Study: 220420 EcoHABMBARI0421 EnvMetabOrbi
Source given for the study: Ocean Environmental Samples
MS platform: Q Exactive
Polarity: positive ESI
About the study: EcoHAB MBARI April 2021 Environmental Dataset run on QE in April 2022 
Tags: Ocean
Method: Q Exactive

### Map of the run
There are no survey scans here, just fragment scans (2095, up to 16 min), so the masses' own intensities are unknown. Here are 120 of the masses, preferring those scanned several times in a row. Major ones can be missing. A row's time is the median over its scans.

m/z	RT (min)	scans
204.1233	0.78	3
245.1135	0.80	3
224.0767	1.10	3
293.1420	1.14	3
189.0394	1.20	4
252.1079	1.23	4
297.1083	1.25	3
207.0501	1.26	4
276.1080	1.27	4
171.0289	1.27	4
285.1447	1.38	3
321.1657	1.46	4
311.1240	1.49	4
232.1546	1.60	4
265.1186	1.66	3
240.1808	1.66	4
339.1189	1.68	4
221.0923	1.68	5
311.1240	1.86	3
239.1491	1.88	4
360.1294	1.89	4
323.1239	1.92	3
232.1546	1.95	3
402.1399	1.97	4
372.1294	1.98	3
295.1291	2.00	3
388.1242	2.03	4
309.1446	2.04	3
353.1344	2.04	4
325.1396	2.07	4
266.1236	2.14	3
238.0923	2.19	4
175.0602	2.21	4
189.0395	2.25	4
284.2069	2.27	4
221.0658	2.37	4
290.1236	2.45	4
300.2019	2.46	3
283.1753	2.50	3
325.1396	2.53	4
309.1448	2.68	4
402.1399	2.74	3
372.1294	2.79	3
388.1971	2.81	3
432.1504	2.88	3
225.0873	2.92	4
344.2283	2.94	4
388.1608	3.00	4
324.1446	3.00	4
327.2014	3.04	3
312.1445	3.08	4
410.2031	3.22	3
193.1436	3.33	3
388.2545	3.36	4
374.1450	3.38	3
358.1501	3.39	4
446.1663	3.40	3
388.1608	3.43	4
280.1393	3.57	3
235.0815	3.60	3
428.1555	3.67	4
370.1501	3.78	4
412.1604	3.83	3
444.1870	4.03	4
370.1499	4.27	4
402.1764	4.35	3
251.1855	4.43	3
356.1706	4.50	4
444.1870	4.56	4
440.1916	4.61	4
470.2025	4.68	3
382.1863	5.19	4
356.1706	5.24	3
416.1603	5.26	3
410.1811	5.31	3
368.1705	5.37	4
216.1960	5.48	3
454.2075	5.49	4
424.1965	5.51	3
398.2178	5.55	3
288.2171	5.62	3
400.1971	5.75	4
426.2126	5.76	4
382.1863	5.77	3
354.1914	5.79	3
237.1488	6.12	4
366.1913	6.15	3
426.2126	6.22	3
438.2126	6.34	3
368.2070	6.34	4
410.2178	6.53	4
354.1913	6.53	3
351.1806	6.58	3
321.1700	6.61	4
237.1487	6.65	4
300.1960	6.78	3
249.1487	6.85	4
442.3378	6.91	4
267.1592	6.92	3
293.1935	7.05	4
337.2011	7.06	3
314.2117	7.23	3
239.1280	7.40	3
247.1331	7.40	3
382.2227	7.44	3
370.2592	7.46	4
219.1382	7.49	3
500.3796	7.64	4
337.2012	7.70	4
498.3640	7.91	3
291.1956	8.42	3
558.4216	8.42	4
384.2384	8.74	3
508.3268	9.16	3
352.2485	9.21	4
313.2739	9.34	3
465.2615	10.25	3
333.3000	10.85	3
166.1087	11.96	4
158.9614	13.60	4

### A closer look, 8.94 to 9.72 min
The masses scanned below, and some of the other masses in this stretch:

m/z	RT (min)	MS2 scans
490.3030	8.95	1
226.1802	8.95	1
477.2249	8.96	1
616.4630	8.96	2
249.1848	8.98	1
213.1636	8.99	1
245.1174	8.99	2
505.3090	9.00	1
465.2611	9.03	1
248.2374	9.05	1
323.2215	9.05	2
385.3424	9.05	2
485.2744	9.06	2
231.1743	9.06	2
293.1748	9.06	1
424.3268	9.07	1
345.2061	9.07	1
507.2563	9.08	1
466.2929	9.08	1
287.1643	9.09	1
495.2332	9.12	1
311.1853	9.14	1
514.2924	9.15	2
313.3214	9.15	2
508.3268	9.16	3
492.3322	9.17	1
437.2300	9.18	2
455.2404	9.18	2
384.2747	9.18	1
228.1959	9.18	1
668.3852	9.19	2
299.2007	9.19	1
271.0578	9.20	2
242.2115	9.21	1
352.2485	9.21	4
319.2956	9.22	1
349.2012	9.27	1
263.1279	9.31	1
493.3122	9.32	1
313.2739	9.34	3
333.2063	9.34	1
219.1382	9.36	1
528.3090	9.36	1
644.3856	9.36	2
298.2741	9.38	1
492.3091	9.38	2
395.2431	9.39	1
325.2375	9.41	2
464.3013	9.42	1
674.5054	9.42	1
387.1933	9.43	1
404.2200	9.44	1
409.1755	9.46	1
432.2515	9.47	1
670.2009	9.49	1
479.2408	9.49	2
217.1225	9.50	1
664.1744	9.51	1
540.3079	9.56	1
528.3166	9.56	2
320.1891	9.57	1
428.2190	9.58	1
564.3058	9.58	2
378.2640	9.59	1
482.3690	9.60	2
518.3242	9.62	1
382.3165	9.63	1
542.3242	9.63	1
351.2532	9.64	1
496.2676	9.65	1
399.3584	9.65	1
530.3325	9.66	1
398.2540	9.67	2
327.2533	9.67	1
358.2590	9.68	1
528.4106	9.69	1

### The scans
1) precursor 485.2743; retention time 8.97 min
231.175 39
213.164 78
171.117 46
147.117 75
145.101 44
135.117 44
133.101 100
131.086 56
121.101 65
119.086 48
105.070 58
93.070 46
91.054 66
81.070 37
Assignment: A weak lead: MGMG 16:4, C25H40O9, [M+H]+. Estimated probability 0.60.

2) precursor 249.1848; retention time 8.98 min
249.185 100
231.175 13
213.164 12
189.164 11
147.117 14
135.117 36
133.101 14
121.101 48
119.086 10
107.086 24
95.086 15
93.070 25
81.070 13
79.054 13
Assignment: The ion is C16H25O2+. Estimated probability 1.00.

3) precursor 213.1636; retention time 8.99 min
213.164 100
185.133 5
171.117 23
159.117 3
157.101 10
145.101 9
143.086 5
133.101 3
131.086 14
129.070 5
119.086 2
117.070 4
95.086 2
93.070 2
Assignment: The ion is C16H21+. Estimated probability 1.00.

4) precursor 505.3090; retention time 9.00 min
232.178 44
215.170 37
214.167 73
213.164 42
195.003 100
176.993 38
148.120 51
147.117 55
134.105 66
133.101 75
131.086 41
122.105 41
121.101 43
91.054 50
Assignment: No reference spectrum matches. No formula scored well. Small ions: 147.117 C11H15+, 133.101 C10H13+, 131.086 C10H11+, 121.101 C9H13+, 91.054 C7H7+.

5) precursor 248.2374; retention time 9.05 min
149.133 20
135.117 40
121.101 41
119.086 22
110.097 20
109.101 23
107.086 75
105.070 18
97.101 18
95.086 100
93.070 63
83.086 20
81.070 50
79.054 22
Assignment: Peaks explained: 135.117 C10H15+, 121.101 C9H13+, 107.086 C8H11+, 95.086 C7H11+, 93.070 C7H9+, 81.070 C6H9+. The ion is C17H30N+. Estimated probability 1.00.

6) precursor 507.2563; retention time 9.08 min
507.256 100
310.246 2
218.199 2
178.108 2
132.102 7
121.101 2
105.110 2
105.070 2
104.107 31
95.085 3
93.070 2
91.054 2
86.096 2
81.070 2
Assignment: Elutes with scan 1, and together they fit one molecule, C25H40O9, as [M+H]+ there and [M+Na]+ here. The ion is then C25H40NaO9+.

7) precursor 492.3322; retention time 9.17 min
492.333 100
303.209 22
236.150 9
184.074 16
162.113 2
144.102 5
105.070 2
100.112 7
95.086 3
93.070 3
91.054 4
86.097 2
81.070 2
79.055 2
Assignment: [M+H]+ of LDGTS 18:5, C28H45NO6 (rule-based lipid annotation).

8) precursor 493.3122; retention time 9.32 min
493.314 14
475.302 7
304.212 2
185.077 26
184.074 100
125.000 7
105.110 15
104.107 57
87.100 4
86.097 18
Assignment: A weak lead: LPC 16:2, C24H46NO7P, [M+H]+. The selected precursor is its M+1 isotope peak. Estimated probability 0.70.

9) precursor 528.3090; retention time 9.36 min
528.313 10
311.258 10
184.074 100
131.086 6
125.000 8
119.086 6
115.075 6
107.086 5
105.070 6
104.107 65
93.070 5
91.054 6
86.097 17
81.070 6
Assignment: [M+H]+ of LPC 19:5, C27H46NO7P (rule-based lipid annotation).

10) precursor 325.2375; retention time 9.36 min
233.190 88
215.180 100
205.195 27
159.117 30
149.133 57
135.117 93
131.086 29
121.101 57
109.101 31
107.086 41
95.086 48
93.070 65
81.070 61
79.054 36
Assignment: Peaks explained: 233.190 C16H25O+, 215.180 C16H23+, 135.117 C10H15+, 93.070 C7H9+. The ion is C19H33O4+. Estimated probability 1.00.

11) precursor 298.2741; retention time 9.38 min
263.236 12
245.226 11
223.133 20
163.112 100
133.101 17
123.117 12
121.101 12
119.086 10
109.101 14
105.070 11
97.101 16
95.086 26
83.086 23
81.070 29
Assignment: The ion is C18H36NO2+. Estimated probability 1.00.

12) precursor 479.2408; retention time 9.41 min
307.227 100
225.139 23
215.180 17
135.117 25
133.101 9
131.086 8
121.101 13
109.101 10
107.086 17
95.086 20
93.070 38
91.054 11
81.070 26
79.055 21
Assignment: Fragments: 307.227 C19H31O3+, 93.070 C7H9+, 81.070 C6H9+. Likely the lipid LPG 16:3 (C22H39O9P, [M+H]+). Estimated probability 0.87.

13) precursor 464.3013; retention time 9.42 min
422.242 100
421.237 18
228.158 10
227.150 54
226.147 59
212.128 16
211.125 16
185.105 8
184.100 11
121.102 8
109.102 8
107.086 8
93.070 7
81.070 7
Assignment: Fragments: 212.128 C11H18NO3+, 107.086 C8H11+. Tentative composition C26H42NO6+.

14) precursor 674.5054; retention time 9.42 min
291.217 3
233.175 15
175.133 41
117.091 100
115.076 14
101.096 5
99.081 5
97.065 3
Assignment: Likely PPG (11), CC(O)COC(C)COC(C)COC(C)COC(C)COC(C)COC(C)COC(C)COC(C)COC(C)COC(C)CO (C33H68O12, [M+NH4]+). Estimated probability 0.71. Likely class: Organooxygen compounds.
Possible structures for C33H68O12 [M+NH4]+ (probability): 71% PPG (11), CC(O)COC(C)COC(C)COC(C)COC(C)COC(C)COC(C)COC(C)COC(C)COC(C)COC(C)CO; 29% not listed

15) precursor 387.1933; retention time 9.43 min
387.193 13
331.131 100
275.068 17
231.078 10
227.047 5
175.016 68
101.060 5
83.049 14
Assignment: Tentative composition C21H32KO4+. This ion alone may not settle the call. Estimated probability 0.56.

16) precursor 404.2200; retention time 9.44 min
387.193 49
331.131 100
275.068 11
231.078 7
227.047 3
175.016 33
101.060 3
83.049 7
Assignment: Reads as metal adduct ion. Estimated probability 0.57.

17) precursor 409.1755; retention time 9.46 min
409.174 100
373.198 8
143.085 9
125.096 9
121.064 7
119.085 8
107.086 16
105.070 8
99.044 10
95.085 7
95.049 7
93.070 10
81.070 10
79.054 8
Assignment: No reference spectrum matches. Tentative formulas, best first: C23H25N2O5+ 0.20. Precursor loses HCl to 373.198. Small ions: 143.085 C11H11+, 107.086 C8H11+, 99.044 C5H7O2+, 93.070 C7H9+, 81.070 C6H9+.

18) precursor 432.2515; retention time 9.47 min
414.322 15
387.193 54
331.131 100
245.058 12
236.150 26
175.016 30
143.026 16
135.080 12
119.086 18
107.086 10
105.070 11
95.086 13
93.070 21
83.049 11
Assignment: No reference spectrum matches. Tentative formulas, best first: C21H39NO6P+ 0.32. Precursor loses C2H7N to 387.193. Small ions: 135.080 C9H11O+, 119.086 C9H11+, 95.086 C7H11+, 93.070 C7H9+, 83.049 C5H7O+.

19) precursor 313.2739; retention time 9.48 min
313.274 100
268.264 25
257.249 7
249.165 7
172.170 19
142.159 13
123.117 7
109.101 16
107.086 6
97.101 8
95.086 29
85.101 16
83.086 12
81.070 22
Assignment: Fragments: 109.101 C8H13+, 95.086 C7H11+, 85.101 C6H13+, 81.070 C6H9+. Tentative composition C19H37O3+. Estimated probability 0.88.

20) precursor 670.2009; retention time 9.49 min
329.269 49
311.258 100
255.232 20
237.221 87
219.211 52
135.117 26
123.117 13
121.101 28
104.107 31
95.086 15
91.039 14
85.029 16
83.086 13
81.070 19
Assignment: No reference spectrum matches. Tentative formulas, best first: C26H40NO17S+ 0.86. Under C26H40NO17S+: fragment formulas: 311.258 C19H35O3+, 237.221 C16H29O+, 219.211 C16H27+, 121.101 C9H13+.

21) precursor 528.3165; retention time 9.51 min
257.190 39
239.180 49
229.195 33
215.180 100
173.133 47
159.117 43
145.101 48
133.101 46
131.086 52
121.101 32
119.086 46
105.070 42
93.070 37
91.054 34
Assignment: Tentative composition C27H46NO9+. Estimated probability 0.60.

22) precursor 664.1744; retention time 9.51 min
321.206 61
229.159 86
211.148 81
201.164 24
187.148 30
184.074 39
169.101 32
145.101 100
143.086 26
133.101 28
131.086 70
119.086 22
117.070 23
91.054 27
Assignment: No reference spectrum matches. Tentative formulas, best first: C26H34NO19+ 0.35. Small ions: 169.101 C13H13+, 145.101 C11H13+, 133.101 C10H13+, 131.086 C10H11+, 91.054 C7H7+.

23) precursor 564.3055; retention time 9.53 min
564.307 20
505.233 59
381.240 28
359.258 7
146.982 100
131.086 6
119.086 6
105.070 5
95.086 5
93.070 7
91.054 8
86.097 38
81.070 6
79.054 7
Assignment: Likely the lipid LPC 20:5 (C28H48NO7P, [M+Na]+). Estimated probability 0.81.

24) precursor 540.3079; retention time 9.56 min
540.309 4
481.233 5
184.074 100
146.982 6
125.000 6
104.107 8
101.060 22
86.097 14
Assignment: Assigned product ions: 481.233 C23H39NaO7P+, 146.982 C2H5NaO4P+, 104.107 C5H14NO+, 101.060 C5H9O2+, 86.097 C5H12N+. Tentative composition C26H48NNaO7P+. Estimated probability 0.63.

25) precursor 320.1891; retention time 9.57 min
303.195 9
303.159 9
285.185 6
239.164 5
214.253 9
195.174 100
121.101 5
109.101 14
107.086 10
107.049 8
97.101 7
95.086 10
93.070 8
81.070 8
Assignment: Tentative composition C15H30NO4S+. Estimated probability 0.71.

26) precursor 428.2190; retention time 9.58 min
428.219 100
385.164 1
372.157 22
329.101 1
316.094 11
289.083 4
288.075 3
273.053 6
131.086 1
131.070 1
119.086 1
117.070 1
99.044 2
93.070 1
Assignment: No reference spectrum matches. Tentative formulas, best first: C23H30N3O5+ 0.11. Precursor loses C4H8 to 372.157. Small ions: 131.070 C6H11O3+, 99.044 C5H7O2+.

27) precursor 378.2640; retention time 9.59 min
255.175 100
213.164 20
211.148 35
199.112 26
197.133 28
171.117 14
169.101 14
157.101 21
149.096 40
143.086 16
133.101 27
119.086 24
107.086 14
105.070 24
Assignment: Ion C22H36NO4+, likely [M+NH4]+ of C22H32O4; structure open. Estimated probability 0.83.

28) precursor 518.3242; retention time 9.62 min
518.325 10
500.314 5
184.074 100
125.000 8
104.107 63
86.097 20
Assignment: Fragments are those of a lysophosphatidylcholine. Mass fits LPC 18:3, C26H48NO7P, as [M+H]+.

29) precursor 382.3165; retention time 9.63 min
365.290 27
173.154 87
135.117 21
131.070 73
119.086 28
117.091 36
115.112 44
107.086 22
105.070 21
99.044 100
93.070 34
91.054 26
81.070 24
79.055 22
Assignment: Ion C19H44NO6+, likely [M+NH4]+ of C19H40O6; structure open. Estimated probability 0.92. Likely class: Organooxygen compounds. A better scan would help confirm this.
Possible structures for C19H40O6 [M+NH4]+ (probability): 42% 5,8,11,14-tetramethyl-4,7,10,13,16-pentaoxaicosan-2-ol, CCCCOCC(C)OCC(C)OCC(C)OCC(C)OCC(C)O; 10% CCCCOC(C)COC(C)COC(C)COC(C)COC(C)CO; 8% CC(C)COC(C)COC(C)COC(C)COC(C)COC(C)CO; 40% not listed

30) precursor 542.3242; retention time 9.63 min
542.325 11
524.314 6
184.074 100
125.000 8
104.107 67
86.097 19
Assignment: Elutes with scan 23, and together they fit one molecule, C28H48NO7P, as [M+Na]+ there and [M+H]+ here. Peaks explained: 184.074 C5H15NO4P+, 104.107 C5H14NO+. LPC 20:5, C28H48NO7P, [M+H]+; lysophosphatidylcholine by its class-specific fragments.

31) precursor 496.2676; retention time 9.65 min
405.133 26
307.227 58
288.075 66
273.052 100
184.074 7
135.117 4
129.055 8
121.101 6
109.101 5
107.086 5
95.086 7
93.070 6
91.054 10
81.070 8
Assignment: The ion is C22H43NO9P+. This ion alone may not settle the call. Much of the strong signal is not assigned to this ion.

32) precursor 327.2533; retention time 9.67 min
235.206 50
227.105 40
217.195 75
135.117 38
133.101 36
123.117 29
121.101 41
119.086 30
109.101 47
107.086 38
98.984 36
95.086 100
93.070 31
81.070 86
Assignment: Fragments: 235.206 C16H27O+, 217.195 C16H25+, 121.101 C9H13+, 109.101 C8H13+, 95.086 C7H11+, 81.070 C6H9+. A weak lead: MG 16:2, C19H34O4, [M+H]+. Estimated probability 0.67.

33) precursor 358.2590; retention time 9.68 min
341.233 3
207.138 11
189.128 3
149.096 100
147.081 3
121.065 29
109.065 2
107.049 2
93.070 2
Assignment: Tentative composition C19H36NO5+. A better scan would help confirm this. Estimated probability 0.79.

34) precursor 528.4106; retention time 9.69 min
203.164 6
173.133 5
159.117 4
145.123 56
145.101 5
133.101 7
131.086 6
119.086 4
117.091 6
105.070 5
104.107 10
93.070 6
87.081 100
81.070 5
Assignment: Fragment formulas: 145.123 C8H17O2+, 133.101 C10H13+, 93.070 C7H9+, 87.081 C5H11O+. [M+NH4]+ of C26H54O9; a weak lead is CCOCC(C)OCC(C)OCC(C)OCC(C)OCC(C)OCC(C)OCC(C)OCC(C)O or something close to it. Estimated probability 0.50. Likely class: Organooxygen compounds.
Possible structures for C26H54O9 [M+NH4]+ (probability): 34% CCOCC(C)OCC(C)OCC(C)OCC(C)OCC(C)OCC(C)OCC(C)OCC(C)O; 11% CCOC(C)COC(C)COC(C)COC(C)COC(C)COC(C)COC(C)COC(C)CO; 4% CCC(C)C(O)OCCCOCCCOCCCOCCCOCCCOCCCOCCCO; 51% not listed

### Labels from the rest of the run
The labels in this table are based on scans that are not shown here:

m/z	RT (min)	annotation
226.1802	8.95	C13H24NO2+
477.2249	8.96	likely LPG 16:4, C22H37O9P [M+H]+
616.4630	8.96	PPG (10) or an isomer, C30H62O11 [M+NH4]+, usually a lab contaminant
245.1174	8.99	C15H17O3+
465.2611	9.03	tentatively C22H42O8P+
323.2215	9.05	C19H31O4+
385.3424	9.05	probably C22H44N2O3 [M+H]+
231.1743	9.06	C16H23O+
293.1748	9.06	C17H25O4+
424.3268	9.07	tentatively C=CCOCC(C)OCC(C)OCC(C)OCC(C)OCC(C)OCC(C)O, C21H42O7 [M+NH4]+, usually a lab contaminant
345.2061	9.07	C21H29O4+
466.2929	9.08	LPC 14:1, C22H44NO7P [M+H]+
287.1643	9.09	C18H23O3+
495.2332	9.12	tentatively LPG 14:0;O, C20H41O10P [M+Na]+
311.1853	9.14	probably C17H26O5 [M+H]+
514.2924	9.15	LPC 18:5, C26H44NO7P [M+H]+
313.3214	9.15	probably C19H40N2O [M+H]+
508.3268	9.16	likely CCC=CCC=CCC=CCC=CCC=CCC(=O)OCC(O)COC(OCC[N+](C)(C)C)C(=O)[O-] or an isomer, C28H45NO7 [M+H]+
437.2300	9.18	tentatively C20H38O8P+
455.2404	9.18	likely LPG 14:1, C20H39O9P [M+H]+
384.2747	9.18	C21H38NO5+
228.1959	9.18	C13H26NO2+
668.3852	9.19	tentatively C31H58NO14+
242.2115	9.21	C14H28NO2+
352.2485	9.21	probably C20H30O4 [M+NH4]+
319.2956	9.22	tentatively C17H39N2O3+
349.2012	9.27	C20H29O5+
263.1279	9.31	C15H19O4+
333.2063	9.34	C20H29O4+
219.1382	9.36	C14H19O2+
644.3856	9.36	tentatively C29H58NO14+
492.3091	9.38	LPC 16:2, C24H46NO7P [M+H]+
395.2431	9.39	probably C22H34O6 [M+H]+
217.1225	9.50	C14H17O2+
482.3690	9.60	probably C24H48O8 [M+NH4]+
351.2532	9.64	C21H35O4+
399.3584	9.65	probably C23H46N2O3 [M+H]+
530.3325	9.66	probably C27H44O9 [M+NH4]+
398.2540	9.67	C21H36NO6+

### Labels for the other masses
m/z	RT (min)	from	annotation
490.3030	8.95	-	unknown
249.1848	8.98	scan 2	C16H25O2+
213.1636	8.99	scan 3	C16H21+
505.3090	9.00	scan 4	unknown
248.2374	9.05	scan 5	C17H30N+
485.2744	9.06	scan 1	tentatively MGMG 16:4, C25H40O9 [M+H]+
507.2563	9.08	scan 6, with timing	probably [M+Na]+ of the molecule that gives 485.2744 (tentatively MGMG 16:4)
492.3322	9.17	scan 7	LDGTS 18:5, C28H45NO6 [M+H]+
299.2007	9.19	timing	probably [M+H-2H2O]+ of the molecule that gives 352.2485 (C20H30O4)
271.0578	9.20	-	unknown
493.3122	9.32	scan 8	perhaps an isotope peak of C24H47NO7P+
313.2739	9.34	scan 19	tentatively C19H37O3+
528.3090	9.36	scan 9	LPC 19:5, C27H46NO7P [M+H]+
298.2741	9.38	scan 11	C18H36NO2+
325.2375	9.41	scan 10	C19H33O4+
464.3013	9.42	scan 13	tentatively C26H42NO6+
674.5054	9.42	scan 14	likely PPG (11), C33H68O12 [M+NH4]+, usually a lab contaminant
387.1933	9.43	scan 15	tentatively C21H32KO4+
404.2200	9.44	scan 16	probably a metal adduct ion
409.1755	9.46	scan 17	unknown
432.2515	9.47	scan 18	unknown
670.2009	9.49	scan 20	unknown
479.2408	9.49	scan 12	likely LPG 16:3, C22H39O9P [M+H]+
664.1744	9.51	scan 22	unknown
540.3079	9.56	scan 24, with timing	probably [M+Na]+ of the molecule that gives 518.3242 (LPC 18:3)
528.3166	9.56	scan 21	tentatively C27H46NO9+
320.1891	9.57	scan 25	tentatively C15H30NO4S+
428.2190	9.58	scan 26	unknown
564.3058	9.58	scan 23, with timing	probably [M+Na]+ of the molecule that gives 542.3242 (LPC 20:5)
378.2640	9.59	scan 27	probably C22H32O4 [M+NH4]+
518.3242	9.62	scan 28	LPC 18:3, C26H48NO7P [M+H]+
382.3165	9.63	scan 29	probably C19H40O6 [M+NH4]+
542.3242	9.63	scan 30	LPC 20:5, C28H48NO7P [M+H]+
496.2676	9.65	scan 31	probably C22H43NO9P+ (the spectrum may be mixed)
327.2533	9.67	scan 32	tentatively MG 16:2, C19H34O4 [M+H]+
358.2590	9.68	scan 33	tentatively C19H36NO5+
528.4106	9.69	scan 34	tentatively CCOCC(C)OCC(C)OCC(C)OCC(C)OCC(C)OCC(C)OCC(C)OCC(C)O or an isomer, C26H54O9 [M+NH4]+, usually a lab contaminant

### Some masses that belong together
- At 9.06 min, 2 masses probably come from one molecule, tentatively MGMG 16:4 (C25H40O9): 485.2744 [M+H]+ and 507.2563 [M+Na]+.
- At 9.21 min, 2 masses probably come from one molecule, C20H30O4: 352.2485 [M+NH4]+ and 299.2007 [M+H-2H2O]+.
- At 9.62 min, 2 masses probably come from one molecule, LPC 18:3 (C26H48NO7P): 518.3242 [M+H]+ and 540.3079 [M+Na]+.
- At 9.63 min, 2 masses probably come from one molecule, LPC 20:5 (C28H48NO7P): 542.3242 [M+H]+ and 564.3058 [M+Na]+.